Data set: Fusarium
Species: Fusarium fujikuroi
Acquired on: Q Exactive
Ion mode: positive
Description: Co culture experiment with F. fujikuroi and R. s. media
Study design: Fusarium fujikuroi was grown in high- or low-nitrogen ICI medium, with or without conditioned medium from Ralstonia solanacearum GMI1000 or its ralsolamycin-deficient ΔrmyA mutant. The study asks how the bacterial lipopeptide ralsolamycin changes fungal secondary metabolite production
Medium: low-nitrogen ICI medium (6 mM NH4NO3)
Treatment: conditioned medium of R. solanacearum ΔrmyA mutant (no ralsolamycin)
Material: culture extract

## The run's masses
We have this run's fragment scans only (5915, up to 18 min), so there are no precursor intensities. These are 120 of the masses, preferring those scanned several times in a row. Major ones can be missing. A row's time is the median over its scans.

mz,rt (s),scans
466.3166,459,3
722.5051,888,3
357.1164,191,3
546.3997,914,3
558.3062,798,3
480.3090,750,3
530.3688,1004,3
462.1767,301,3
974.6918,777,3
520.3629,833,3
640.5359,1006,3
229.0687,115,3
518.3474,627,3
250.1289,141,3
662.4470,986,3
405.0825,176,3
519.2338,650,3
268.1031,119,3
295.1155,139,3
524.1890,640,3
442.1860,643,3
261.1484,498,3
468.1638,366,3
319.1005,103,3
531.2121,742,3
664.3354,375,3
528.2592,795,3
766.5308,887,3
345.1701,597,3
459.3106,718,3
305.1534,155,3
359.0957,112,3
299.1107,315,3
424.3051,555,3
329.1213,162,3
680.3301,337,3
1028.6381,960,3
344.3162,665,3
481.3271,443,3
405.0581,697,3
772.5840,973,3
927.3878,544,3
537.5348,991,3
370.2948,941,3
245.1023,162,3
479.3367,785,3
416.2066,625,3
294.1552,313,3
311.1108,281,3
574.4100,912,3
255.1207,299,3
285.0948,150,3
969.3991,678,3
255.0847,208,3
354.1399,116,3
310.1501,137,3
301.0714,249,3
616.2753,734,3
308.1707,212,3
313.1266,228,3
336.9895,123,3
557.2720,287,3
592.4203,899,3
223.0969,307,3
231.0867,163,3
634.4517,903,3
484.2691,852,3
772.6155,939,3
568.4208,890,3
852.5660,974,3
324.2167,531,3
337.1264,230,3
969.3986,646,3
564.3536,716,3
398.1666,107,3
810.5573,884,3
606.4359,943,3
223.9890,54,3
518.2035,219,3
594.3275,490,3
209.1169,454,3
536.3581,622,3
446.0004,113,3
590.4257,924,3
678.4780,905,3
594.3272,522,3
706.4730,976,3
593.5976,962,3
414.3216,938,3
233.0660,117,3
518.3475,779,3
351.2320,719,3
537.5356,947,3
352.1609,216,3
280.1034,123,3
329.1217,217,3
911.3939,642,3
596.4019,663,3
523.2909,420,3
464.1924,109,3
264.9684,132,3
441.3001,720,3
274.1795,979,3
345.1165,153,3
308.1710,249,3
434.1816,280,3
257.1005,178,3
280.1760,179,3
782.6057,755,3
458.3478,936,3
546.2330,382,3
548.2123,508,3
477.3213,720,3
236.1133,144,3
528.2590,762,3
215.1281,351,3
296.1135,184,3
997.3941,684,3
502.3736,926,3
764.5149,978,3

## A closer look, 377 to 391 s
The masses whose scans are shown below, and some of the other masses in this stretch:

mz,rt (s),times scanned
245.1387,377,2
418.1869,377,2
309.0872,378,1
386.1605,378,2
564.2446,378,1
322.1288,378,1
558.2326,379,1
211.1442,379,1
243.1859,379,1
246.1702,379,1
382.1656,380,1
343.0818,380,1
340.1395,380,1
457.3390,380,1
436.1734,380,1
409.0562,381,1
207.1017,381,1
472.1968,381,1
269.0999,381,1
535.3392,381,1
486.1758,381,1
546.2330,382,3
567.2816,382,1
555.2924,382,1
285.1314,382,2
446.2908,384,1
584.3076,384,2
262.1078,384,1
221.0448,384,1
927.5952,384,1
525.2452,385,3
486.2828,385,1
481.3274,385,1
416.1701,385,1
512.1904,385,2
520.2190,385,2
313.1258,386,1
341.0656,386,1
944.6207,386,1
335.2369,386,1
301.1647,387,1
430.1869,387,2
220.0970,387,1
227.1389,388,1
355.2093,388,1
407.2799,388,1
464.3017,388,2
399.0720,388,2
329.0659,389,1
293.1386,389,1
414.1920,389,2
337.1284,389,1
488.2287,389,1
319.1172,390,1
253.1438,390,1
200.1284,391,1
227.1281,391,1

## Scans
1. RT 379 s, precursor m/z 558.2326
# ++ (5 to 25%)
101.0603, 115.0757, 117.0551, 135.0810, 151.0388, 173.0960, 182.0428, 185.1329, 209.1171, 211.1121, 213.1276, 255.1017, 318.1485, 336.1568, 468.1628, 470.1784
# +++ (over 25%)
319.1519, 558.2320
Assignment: Low-mass fragments fit 135.0810 C9H11O+, 117.0551 C5H9O3+, 115.0757 C6H11O2+, 101.0603 C5H9O2+.

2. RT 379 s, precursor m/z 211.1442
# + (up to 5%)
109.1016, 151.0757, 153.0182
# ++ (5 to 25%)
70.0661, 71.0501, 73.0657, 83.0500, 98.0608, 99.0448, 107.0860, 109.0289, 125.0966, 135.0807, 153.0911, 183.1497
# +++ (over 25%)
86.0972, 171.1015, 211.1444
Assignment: Tentative composition C11H19N2O2+. Estimated probability 0.87. Likely class: Carboxylic acids and derivatives.
Assigned peaks:
- 70.0661 = C4H8N+
- 71.0501 = C4H7O+
- 73.0657 = C4H9O+
- 83.0500 = C5H7O+
- 86.0972 = C5H12N+
- 98.0608 = C5H8NO+
- 99.0448 = C5H7O2+
- 107.0860 = C8H11+
- 109.0289 = C6H5O2+
- 109.1016 = C8H13+
- 125.0966 = C8H13O+ (C3H6N2O lost)
- 135.0807 = C9H11O+ (C2H8N2O lost)
- 151.0757 = C9H11O2+ (C2H8N2 lost)
- 153.0911 = C9H13O2+ (C2H6N2 lost)
- 183.1497 = C10H19N2O+ (CO lost)
- 211.1444 = C11H19N2O2+ precursor

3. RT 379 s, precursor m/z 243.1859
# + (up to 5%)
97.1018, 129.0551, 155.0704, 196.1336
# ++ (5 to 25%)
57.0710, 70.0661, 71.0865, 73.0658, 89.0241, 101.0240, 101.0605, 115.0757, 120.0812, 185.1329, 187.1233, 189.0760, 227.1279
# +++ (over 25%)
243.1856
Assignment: Losses from the precursor: C4H8 to 187.1233. Low-mass fragments fit 120.0812 C8H10N+, 97.1018 C7H13+. Commonly read as 120.0812 (phenylalanine immonium), though other structures fit.

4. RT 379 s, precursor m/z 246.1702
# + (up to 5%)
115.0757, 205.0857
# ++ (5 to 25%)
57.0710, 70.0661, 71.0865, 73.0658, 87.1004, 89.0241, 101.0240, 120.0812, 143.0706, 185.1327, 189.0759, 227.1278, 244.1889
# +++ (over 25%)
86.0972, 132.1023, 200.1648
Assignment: Ion formula C12H24NO4+; adduct and structure open. Estimated probability 0.92. Likely class: Carboxylic acids and derivatives. This scan alone may not settle the call.
Assigned peaks:
- 57.0710 = C4H9+
- 70.0661 = C4H8N+
- 71.0865 = C5H11+
- 73.0658 = C4H9O+
- 86.0972 = C5H12N+
- 89.0241 = C3H5O3+
- 101.0240 = C4H5O3+
- 115.0757 = C6H11O2+
- 120.0812 = C8H10N+
- 132.1023 = C6H14NO2+
- 143.0706 = C7H11O3+
- 200.1648 = C11H22NO2+ (CH2O2 lost)

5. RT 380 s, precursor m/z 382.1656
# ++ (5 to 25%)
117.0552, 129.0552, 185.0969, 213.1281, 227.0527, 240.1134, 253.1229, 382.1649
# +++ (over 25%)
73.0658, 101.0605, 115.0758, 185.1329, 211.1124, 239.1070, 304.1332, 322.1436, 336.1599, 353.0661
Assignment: Tentative composition C22H24NO5+. May be an in-source fragment. Estimated probability 0.80.
Assigned peaks:
- 73.0658 = C4H9O+
- 101.0605 = C5H9O2+
- 115.0758 = C6H11O2+
- 117.0552 = C5H9O3+
- 129.0552 = C6H9O3+
- 185.0969 = C13H13O+
- 185.1329 = C14H17+
- 211.1124 = C15H15O+
- 213.1281 = C15H17O+
- 239.1070 = C16H15O2+
- 253.1229 = C17H17O2+
- 304.1332 = C20H18NO2+ (C2H6O3 lost)
- 322.1436 = C20H20NO3+ (C2H4O2 lost)
- 336.1599 = C21H22NO3+ (CH2O2 lost)
- 382.1649 = C22H24NO5+ precursor

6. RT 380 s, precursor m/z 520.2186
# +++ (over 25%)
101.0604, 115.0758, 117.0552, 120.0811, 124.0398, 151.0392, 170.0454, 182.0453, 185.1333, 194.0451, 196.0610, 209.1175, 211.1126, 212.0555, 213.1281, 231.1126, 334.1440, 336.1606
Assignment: Tentative composition C26H34NO10+. This ion alone may not settle the call. Estimated probability 0.60.
Assigned peaks:
- 101.0604 = C5H9O2+
- 115.0758 = C6H11O2+
- 117.0552 = C5H9O3+
- 120.0811 = C8H10N+
- 124.0398 = C6H6NO2+
- 151.0392 = C8H7O3+
- 170.0454 = C7H8NO4+
- 182.0453 = C8H8NO4+
- 185.1333 = C14H17+
- 194.0451 = C9H8NO4+
- 196.0610 = C9H10NO4+
- 209.1175 = C12H17O3+
- 211.1126 = C15H15O+
- 212.0555 = C9H10NO5+
- 213.1281 = C15H17O+
- 336.1606 = C21H22NO3+

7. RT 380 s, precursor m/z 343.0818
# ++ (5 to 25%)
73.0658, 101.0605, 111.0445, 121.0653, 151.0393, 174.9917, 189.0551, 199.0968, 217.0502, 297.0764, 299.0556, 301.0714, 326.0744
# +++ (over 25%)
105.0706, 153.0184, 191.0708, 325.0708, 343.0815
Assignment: Level 4: C18H15O7+.
Assigned peaks:
- 105.0706 = C8H9+
- 111.0445 = C6H7O2+
- 121.0653 = C8H9O+
- 151.0393 = C8H7O3+
- 153.0184 = C7H5O4+
- 189.0551 = C11H9O3+
- 191.0708 = C11H11O3+
- 217.0502 = C12H9O4+
- 297.0764 = C17H13O5+ (CH2O2 lost)
- 299.0556 = C16H11O6+ (C2H4O lost)
- 301.0714 = C16H13O6+ (C2H2O lost)
- 325.0708 = C18H13O6+ (H2O lost)
- 343.0815 = C18H15O7+ precursor

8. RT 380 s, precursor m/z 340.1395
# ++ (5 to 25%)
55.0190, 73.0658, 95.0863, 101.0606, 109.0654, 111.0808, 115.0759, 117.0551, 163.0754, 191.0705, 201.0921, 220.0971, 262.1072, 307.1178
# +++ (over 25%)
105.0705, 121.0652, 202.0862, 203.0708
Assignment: Candidate ion formulas, none certain: C16H22NO7+, score 0.56. If C16H22NO7+: assigned ions: 262.1072 C14H16NO4+, 220.0971 C12H14NO3+, 203.0708 C12H11O3+, 202.0862 C12H12NO2+, 201.0921 C13H13O2+, 191.0705 C11H11O3+, 163.0754 C10H11O2+, 121.0652 C8H9O+, 117.0551 C5H9O3+, 115.0759 C6H11O2+, 111.0808 C7H11O+, 109.0654 C7H9O+, 105.0705 C8H9+, 101.0606 C5H9O2+, 95.0863 C7H11+, 73.0658 C4H9O+, 55.0190 C3H3O+.

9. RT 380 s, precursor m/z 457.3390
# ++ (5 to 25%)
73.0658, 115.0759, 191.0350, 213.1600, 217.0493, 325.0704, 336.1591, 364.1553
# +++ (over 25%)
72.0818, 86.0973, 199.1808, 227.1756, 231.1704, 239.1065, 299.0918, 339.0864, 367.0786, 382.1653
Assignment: Likely formula C23H44N4O5 ([M+H]+, ion C23H45N4O5+). This scan alone may not settle the call. Estimated probability 0.84.
Assigned peaks:
- 72.0818 = C4H10N+
- 73.0658 = C4H9O+
- 86.0973 = C5H12N+
- 115.0759 = C6H11O2+
- 199.1808 = C11H23N2O+
- 213.1600 = C11H21N2O2+
- 227.1756 = C12H23N2O2+
- 231.1704 = C11H23N2O3+

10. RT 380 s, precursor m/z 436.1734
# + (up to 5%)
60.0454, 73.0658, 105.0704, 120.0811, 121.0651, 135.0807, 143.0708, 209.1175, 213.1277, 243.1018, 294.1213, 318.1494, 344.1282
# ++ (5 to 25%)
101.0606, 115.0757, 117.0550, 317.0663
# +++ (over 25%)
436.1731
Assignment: Likely formula C23H27NO6 ([M+Na]+, ion C23H27NNaO6+). This ion alone may not settle the call. Estimated probability 0.80.
Assigned peaks:
- 60.0454 = C2H6NO+
- 73.0658 = C4H9O+
- 101.0606 = C5H9O2+
- 105.0704 = C8H9+
- 115.0757 = C6H11O2+
- 117.0550 = C5H9O3+
- 120.0811 = C8H10N+
- 121.0651 = C8H9O+
- 135.0807 = C9H11O+
- 143.0708 = C7H11O3+
- 209.1175 = C12H17O3+
- 213.1277 = C15H17O+
- 243.1018 = C15H15O3+
- 318.1494 = C21H20NO2+
- 436.1731 = C23H27NNaO6+ precursor

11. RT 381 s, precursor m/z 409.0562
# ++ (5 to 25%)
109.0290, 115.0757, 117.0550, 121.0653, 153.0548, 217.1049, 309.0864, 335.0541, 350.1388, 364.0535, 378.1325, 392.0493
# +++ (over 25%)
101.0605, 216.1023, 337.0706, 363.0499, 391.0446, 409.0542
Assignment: Tentative composition C21H13O9+. This scan alone may not settle the call.

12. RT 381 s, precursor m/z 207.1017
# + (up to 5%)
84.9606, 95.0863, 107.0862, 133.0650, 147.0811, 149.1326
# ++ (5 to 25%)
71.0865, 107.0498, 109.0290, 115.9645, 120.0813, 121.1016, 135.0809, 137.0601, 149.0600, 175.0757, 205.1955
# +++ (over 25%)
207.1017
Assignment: Candidate ion formulas, none certain: C12H15O3+, score 0.49. Losses from the precursor: CH4O to 175.0757, C2H4O2 to 147.0811, C3H2O3 to 121.1016. Low-mass fragments fit 135.0809 C9H11O+, 121.1016 C9H13+, 109.0290 C6H5O2+, 107.0862 C8H11+, 107.0498 C7H7O+, 95.0863 C7H11+.

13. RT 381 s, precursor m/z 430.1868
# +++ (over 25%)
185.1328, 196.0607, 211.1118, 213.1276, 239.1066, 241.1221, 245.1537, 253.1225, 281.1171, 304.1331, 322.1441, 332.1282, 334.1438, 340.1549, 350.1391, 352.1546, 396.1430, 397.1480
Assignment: Probably not a sample metabolite as such: calcium adduct ion, CaC17H32N3O7+. Estimated probability 0.63.

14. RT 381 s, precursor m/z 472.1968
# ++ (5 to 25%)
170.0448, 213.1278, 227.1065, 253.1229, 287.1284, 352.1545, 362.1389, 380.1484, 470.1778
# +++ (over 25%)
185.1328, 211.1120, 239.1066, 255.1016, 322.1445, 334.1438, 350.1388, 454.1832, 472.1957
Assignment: Tentative composition C25H30NO8+. Estimated probability 0.60.
Assigned peaks:
- 170.0448 = C7H8NO4+
- 185.1328 = C14H17+
- 211.1120 = C15H15O+
- 213.1278 = C15H17O+
- 239.1066 = C16H15O2+
- 253.1229 = C17H17O2+
- 255.1016 = C16H15O3+
- 287.1284 = C17H19O4+
- 322.1445 = C20H20NO3+
- 334.1438 = C21H20NO3+
- 350.1388 = C21H20NO4+
- 352.1545 = C21H22NO4+
- 362.1389 = C22H20NO4+
- 380.1484 = C19H24O8+•
- 472.1957 = C25H30NO8+ precursor

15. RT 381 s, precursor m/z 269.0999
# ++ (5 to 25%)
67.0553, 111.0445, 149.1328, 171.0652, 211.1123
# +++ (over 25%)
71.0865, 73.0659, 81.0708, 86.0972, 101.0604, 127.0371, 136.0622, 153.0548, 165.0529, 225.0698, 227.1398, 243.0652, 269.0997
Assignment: Low-mass fragments fit 136.0622 C5H6N5+, 111.0445 C6H7O2+, 101.0604 C5H9O2+, 86.0972 C5H12N+, 81.0708 C6H9+. Commonly read as 136.0622 (protonated adenine), 86.0972 (leucine or isoleucine immonium), though other structures fit.

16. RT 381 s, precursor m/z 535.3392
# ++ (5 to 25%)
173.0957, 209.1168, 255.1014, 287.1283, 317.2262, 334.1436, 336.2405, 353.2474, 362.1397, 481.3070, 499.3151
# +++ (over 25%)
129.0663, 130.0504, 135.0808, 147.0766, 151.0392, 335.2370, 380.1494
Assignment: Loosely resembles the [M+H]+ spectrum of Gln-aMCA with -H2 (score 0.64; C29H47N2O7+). Low-mass fragments fit 147.0766 C5H11N2O3+, 135.0808 C9H11O+, 130.0504 C5H8NO3+, 129.0663 C5H9N2O2+.

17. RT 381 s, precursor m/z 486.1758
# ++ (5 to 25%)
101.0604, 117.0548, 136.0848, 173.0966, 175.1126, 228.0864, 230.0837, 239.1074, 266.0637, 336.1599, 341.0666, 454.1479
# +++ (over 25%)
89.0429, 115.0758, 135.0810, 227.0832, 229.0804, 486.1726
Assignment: Low-mass fragments fit 135.0810 C9H11O+, 117.0548 C5H9O3+, 115.0758 C6H11O2+, 101.0604 C5H9O2+.

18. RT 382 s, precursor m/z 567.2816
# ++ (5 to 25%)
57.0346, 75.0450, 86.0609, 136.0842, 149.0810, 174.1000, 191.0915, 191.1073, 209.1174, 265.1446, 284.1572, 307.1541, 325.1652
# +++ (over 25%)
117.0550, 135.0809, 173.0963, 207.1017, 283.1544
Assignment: Low-mass fragments fit 135.0809 C9H11O+, 117.0550 C5H9O3+, 86.0609 C4H8NO+, 75.0450 C3H7O2+.

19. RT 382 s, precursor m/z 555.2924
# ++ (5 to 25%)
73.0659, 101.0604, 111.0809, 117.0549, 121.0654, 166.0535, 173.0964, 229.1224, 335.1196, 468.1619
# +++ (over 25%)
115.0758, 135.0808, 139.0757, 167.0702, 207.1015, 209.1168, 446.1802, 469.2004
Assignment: Low-mass fragments fit 135.0808 C9H11O+, 121.0654 C8H9O+, 117.0549 C5H9O3+, 115.0758 C6H11O2+, 111.0809 C7H11O+, 101.0604 C5H9O2+.

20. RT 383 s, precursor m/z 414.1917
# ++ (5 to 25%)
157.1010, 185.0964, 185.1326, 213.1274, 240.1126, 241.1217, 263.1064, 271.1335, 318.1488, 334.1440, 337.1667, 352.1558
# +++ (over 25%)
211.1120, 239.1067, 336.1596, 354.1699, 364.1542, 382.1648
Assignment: Likely formula C23H27NO6 ([M+H]+, ion C23H28NO6+). Estimated probability 0.87.
Assigned peaks:
- 157.1010 = C12H13+
- 185.0964 = C13H13O+
- 185.1326 = C14H17+
- 211.1120 = C15H15O+
- 213.1274 = C15H17O+
- 239.1067 = C16H15O2+
- 271.1335 = C17H19O3+
- 318.1488 = C21H20NO2+
- 334.1440 = C21H20NO3+
- 336.1596 = C21H22NO3+ (C2H6O3 lost)
- 337.1667 = C18H25O6+ (C5H3N lost)
- 352.1558 = C21H22NO4+ (C2H6O2 lost)
- 354.1699 = C21H24NO4+ (C2H4O2 lost)
- 364.1542 = C22H22NO4+
- 382.1648 = C22H24NO5+ (CH4O lost)

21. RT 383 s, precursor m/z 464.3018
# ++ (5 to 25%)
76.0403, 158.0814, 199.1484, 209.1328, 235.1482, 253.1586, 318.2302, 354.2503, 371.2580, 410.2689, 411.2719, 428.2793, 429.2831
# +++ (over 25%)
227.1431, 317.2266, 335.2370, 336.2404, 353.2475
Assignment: Ion formula C26H42NO6+; adduct and structure open. Estimated probability 1.00. Likely class: Steroids and steroid derivatives.
Assigned peaks:
- 76.0403 = C2H6NO2+
- 158.0814 = C7H12NO3+
- 199.1484 = C15H19+
- 209.1328 = C16H17+
- 227.1431 = C16H19O+
- 235.1482 = C18H19+
- 253.1586 = C18H21O+
- 317.2266 = C24H29+
- 335.2370 = C24H31O+
- 353.2475 = C24H33O2+
- 371.2580 = C24H35O3+ (C2H7NO3 lost)
- 410.2689 = C26H36NO3+ (3 H2O lost)
- 428.2793 = C26H38NO4+ (2 H2O lost)

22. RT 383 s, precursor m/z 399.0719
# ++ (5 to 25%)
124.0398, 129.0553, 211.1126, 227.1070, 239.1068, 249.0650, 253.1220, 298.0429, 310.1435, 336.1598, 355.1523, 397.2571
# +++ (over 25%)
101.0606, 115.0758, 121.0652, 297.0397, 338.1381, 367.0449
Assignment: Low-mass fragments fit 129.0553 C6H9O3+, 124.0398 C6H6NO2+, 121.0652 C8H9O+, 115.0758 C6H11O2+, 101.0606 C5H9O2+.

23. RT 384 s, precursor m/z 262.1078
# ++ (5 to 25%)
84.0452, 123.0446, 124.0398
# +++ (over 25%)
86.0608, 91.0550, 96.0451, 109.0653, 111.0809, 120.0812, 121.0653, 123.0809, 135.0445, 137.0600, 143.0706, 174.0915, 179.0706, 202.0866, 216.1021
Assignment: Tentative composition C14H16NO4+. Estimated probability 0.77.
Assigned peaks:
- 84.0452 = C4H6NO+
- 86.0608 = C4H8NO+
- 91.0550 = C7H7+
- 96.0451 = C5H6NO+
- 109.0653 = C7H9O+
- 111.0809 = C7H11O+
- 120.0812 = C8H10N+
- 121.0653 = C8H9O+
- 123.0446 = C7H7O2+
- 123.0809 = C8H11O+
- 124.0398 = C6H6NO2+
- 135.0445 = C8H7O2+
- 137.0600 = C8H9O2+
- 143.0706 = C7H11O3+
- 174.0915 = C11H12NO+ (C3H4O3 lost)
- 179.0706 = C10H11O3+ (C4H5NO lost)
- 202.0866 = C12H12NO2+ (C2H4O2 lost)
- 216.1021 = C13H14NO2+ (CH2O2 lost)

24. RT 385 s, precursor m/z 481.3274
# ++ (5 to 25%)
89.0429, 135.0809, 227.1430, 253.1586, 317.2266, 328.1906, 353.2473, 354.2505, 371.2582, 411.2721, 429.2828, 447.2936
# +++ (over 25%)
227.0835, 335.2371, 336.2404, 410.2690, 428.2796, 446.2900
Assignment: Likely formula C26H41NO6 ([M+NH4]+, ion C26H45N2O6+). Estimated probability 0.99. Likely class: Steroids and steroid derivatives.
Structure candidates for C26H41NO6 [M+NH4]+, most likely first:
- 7-oxo-glycodeoxycholate, CC(CCC(=O)NCC(=O)O)C1CCC2C3C(=O)CC4CC(O)CCC4(C)C3CC(O)C12C: 0.60
- not listed: 0.40
Assigned peaks:
- 135.0809 = C9H11O+
- 227.1430 = C16H19O+
- 253.1586 = C18H21O+
- 317.2266 = C24H29+
- 335.2371 = C24H31O+
- 353.2473 = C24H33O2+
- 371.2582 = C24H35O3+
- 410.2690 = C26H36NO3+
- 428.2796 = C26H38NO4+ (2 H2O + NH3 lost)
- 446.2900 = C26H40NO5+ (H2O + NH3 lost)

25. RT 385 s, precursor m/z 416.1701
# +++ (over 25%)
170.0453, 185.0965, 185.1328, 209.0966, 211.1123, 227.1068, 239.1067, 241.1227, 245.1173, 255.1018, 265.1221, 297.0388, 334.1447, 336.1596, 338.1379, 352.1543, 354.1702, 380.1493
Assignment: Likely formula C22H25NO7 ([M+H]+, ion C22H26NO7+). Estimated probability 0.96. Likely class: Prenol lipids.
Structure candidates for C22H25NO7 [M+H]+, most likely first:
- CC(C=CC=C(C)C(=O)C12OC1C(O)(CCO)NC2=O)=CC(C)=CC1=CCOC1=O: 0.50
- not listed: 0.50
Assigned peaks:
- 170.0453 = C7H8NO4+
- 185.0965 = C13H13O+
- 185.1328 = C14H17+
- 209.0966 = C15H13O+
- 211.1123 = C15H15O+
- 227.1068 = C15H15O2+
- 239.1067 = C16H15O2+
- 241.1227 = C16H17O2+
- 245.1173 = C15H17O3+
- 255.1018 = C16H15O3+
- 334.1447 = C21H20NO3+
- 336.1596 = C21H22NO3+ (CH4O4 lost)
- 338.1379 = C17H22O7+•
- 352.1543 = C21H22NO4+ (CH2O2 + H2O lost)
- 354.1702 = C21H24NO4+ (CH2O3 lost)
- 380.1493 = C22H22NO5+ (2 H2O lost)

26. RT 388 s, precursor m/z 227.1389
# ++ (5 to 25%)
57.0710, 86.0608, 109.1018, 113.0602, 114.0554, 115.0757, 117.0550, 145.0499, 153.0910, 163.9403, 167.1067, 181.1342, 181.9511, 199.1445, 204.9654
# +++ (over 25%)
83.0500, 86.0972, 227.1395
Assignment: Likely formula C11H18N2O3 ([M+H]+, ion C11H19N2O3+). Estimated probability 0.97. Likely class: Carboxylic acids and derivatives.
Assigned peaks:
- 57.0710 = C4H9+
- 83.0500 = C5H7O+
- 86.0608 = C4H8NO+
- 86.0972 = C5H12N+
- 109.1018 = C8H13+
- 113.0602 = C6H9O2+
- 114.0554 = C5H8NO2+
- 115.0757 = C6H11O2+
- 117.0550 = C5H9O3+
- 153.0910 = C9H13O2+ (C2H6N2O lost)
- 167.1067 = C10H15O2+ (CH4N2O lost)
- 181.1342 = C10H17N2O+ (CH2O2 lost)
- 199.1445 = C10H19N2O2+ (CO lost)
- 227.1395 = C11H19N2O3+ precursor

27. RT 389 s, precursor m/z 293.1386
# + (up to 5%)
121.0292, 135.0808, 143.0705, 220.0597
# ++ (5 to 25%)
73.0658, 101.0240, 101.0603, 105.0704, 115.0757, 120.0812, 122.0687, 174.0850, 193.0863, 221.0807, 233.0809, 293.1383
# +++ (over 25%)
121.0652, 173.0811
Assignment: Candidate ion formulas, none certain: C16H21O5+, score 0.63. The first would be C16H20O5 as [M+H]+. If C16H21O5+: assigned ions: 233.0809 C13H13O4+, 221.0807 C12H13O4+, 193.0863 C11H13O3+, 173.0811 C8H13O4+, 143.0705 C7H11O3+, 135.0808 C9H11O+, 121.0652 C8H9O+, 121.0292 C7H5O2+, 115.0757 C6H11O2+, 105.0704 C8H9+, 101.0603 C5H9O2+, 101.0240 C4H5O3+, 73.0658 C4H9O+.

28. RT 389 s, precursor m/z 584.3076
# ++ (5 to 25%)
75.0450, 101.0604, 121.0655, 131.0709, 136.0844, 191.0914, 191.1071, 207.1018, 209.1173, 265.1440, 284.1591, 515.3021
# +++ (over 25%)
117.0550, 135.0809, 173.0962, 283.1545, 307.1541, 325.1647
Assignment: Low-mass fragments fit 135.0809 C9H11O+, 131.0709 C6H11O3+, 121.0655 C8H9O+, 117.0550 C5H9O3+, 101.0604 C5H9O2+, 75.0450 C3H7O2+.

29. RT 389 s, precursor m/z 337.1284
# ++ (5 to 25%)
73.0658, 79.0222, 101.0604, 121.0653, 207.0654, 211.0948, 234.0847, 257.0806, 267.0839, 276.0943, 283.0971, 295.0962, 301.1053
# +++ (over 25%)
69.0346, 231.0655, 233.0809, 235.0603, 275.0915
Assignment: Low-mass fragments fit 121.0653 C8H9O+, 101.0604 C5H9O2+.

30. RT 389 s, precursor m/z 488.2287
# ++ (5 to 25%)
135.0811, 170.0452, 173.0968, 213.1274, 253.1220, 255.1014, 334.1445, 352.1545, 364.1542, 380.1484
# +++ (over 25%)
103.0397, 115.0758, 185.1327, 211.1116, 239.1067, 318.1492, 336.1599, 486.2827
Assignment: Low-mass fragments fit 135.0811 C9H11O+, 115.0758 C6H11O2+, 103.0397 C4H7O3+.

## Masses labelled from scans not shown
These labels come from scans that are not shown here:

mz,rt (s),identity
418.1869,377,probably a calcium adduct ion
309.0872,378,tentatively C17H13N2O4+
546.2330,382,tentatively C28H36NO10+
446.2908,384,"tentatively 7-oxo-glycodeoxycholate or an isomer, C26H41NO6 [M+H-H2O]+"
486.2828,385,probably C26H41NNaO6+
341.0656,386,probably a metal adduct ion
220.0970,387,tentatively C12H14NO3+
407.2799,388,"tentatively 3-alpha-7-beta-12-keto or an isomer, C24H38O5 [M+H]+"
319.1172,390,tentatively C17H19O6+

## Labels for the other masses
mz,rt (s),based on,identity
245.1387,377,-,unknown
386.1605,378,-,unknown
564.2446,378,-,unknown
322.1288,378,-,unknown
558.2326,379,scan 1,unknown
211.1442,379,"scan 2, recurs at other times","tentatively C11H19N2O2+ (perhaps background, or a peak's tail)"
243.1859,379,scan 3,unknown
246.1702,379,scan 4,probably C12H24NO4+
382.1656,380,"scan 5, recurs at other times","tentatively C22H24NO5+ (perhaps background, or a peak's tail)"
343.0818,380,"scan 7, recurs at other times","C18H15O7+ (perhaps background, or a peak's tail)"
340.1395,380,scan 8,unknown
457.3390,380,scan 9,probably C23H44N4O5 [M+H]+
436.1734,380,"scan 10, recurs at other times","probably C23H27NO6 [M+Na]+ (perhaps background, or a peak's tail)"
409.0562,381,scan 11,tentatively C21H13O9+
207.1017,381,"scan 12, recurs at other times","unknown (perhaps background, or a peak's tail)"
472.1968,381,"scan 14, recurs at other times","tentatively C25H30NO8+ (perhaps background, or a peak's tail)"
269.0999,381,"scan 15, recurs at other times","unknown (perhaps background, or a peak's tail)"
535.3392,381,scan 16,unknown
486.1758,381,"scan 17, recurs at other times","unknown (perhaps background, or a peak's tail)"
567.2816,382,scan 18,unknown
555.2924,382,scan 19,unknown
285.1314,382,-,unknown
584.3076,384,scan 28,unknown
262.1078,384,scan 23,tentatively C14H16NO4+
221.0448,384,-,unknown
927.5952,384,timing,probably [2M+H]+ of the molecule that gives 446.2908 (tentatively 7-oxo-glycodeoxycholate or an isomer)
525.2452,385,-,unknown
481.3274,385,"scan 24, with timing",probably [M+NH4]+ of the molecule that gives 446.2908 (tentatively 7-oxo-glycodeoxycholate or an isomer)
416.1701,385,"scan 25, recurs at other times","probably C22H25NO7 [M+H]+ (perhaps background, or a peak's tail)"
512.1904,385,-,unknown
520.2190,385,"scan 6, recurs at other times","tentatively C26H34NO10+ (perhaps background, or a peak's tail)"
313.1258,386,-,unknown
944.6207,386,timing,probably [2M+NH4]+ of the molecule that gives 446.2908 (tentatively 7-oxo-glycodeoxycholate or an isomer)
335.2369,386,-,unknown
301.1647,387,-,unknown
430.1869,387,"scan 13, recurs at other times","probably a calcium adduct ion (perhaps background, or a peak's tail)"
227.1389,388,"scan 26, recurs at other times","probably C11H18N2O3 [M+H]+ (perhaps background, or a peak's tail)"
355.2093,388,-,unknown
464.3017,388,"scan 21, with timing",probably [M+H]+ of the molecule that gives 446.2908 (tentatively 7-oxo-glycodeoxycholate or an isomer)
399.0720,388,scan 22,unknown
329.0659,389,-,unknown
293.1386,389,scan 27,unknown
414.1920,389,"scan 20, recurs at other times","probably C23H27NO6 [M+H]+ (perhaps background, or a peak's tail)"
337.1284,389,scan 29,unknown
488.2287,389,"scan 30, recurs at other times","unknown (perhaps background, or a peak's tail)"
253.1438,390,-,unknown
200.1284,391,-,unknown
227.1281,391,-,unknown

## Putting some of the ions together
- At 384 s, 5 masses probably come from one molecule, tentatively 7-oxo-glycodeoxycholate or an isomer (C26H41NO6): 446.2908 [M+H-H2O]+, 464.3017 [M+H]+, 481.3274 [M+NH4]+, 927.5952 [2M+H]+ and 944.6207 [2M+NH4]+.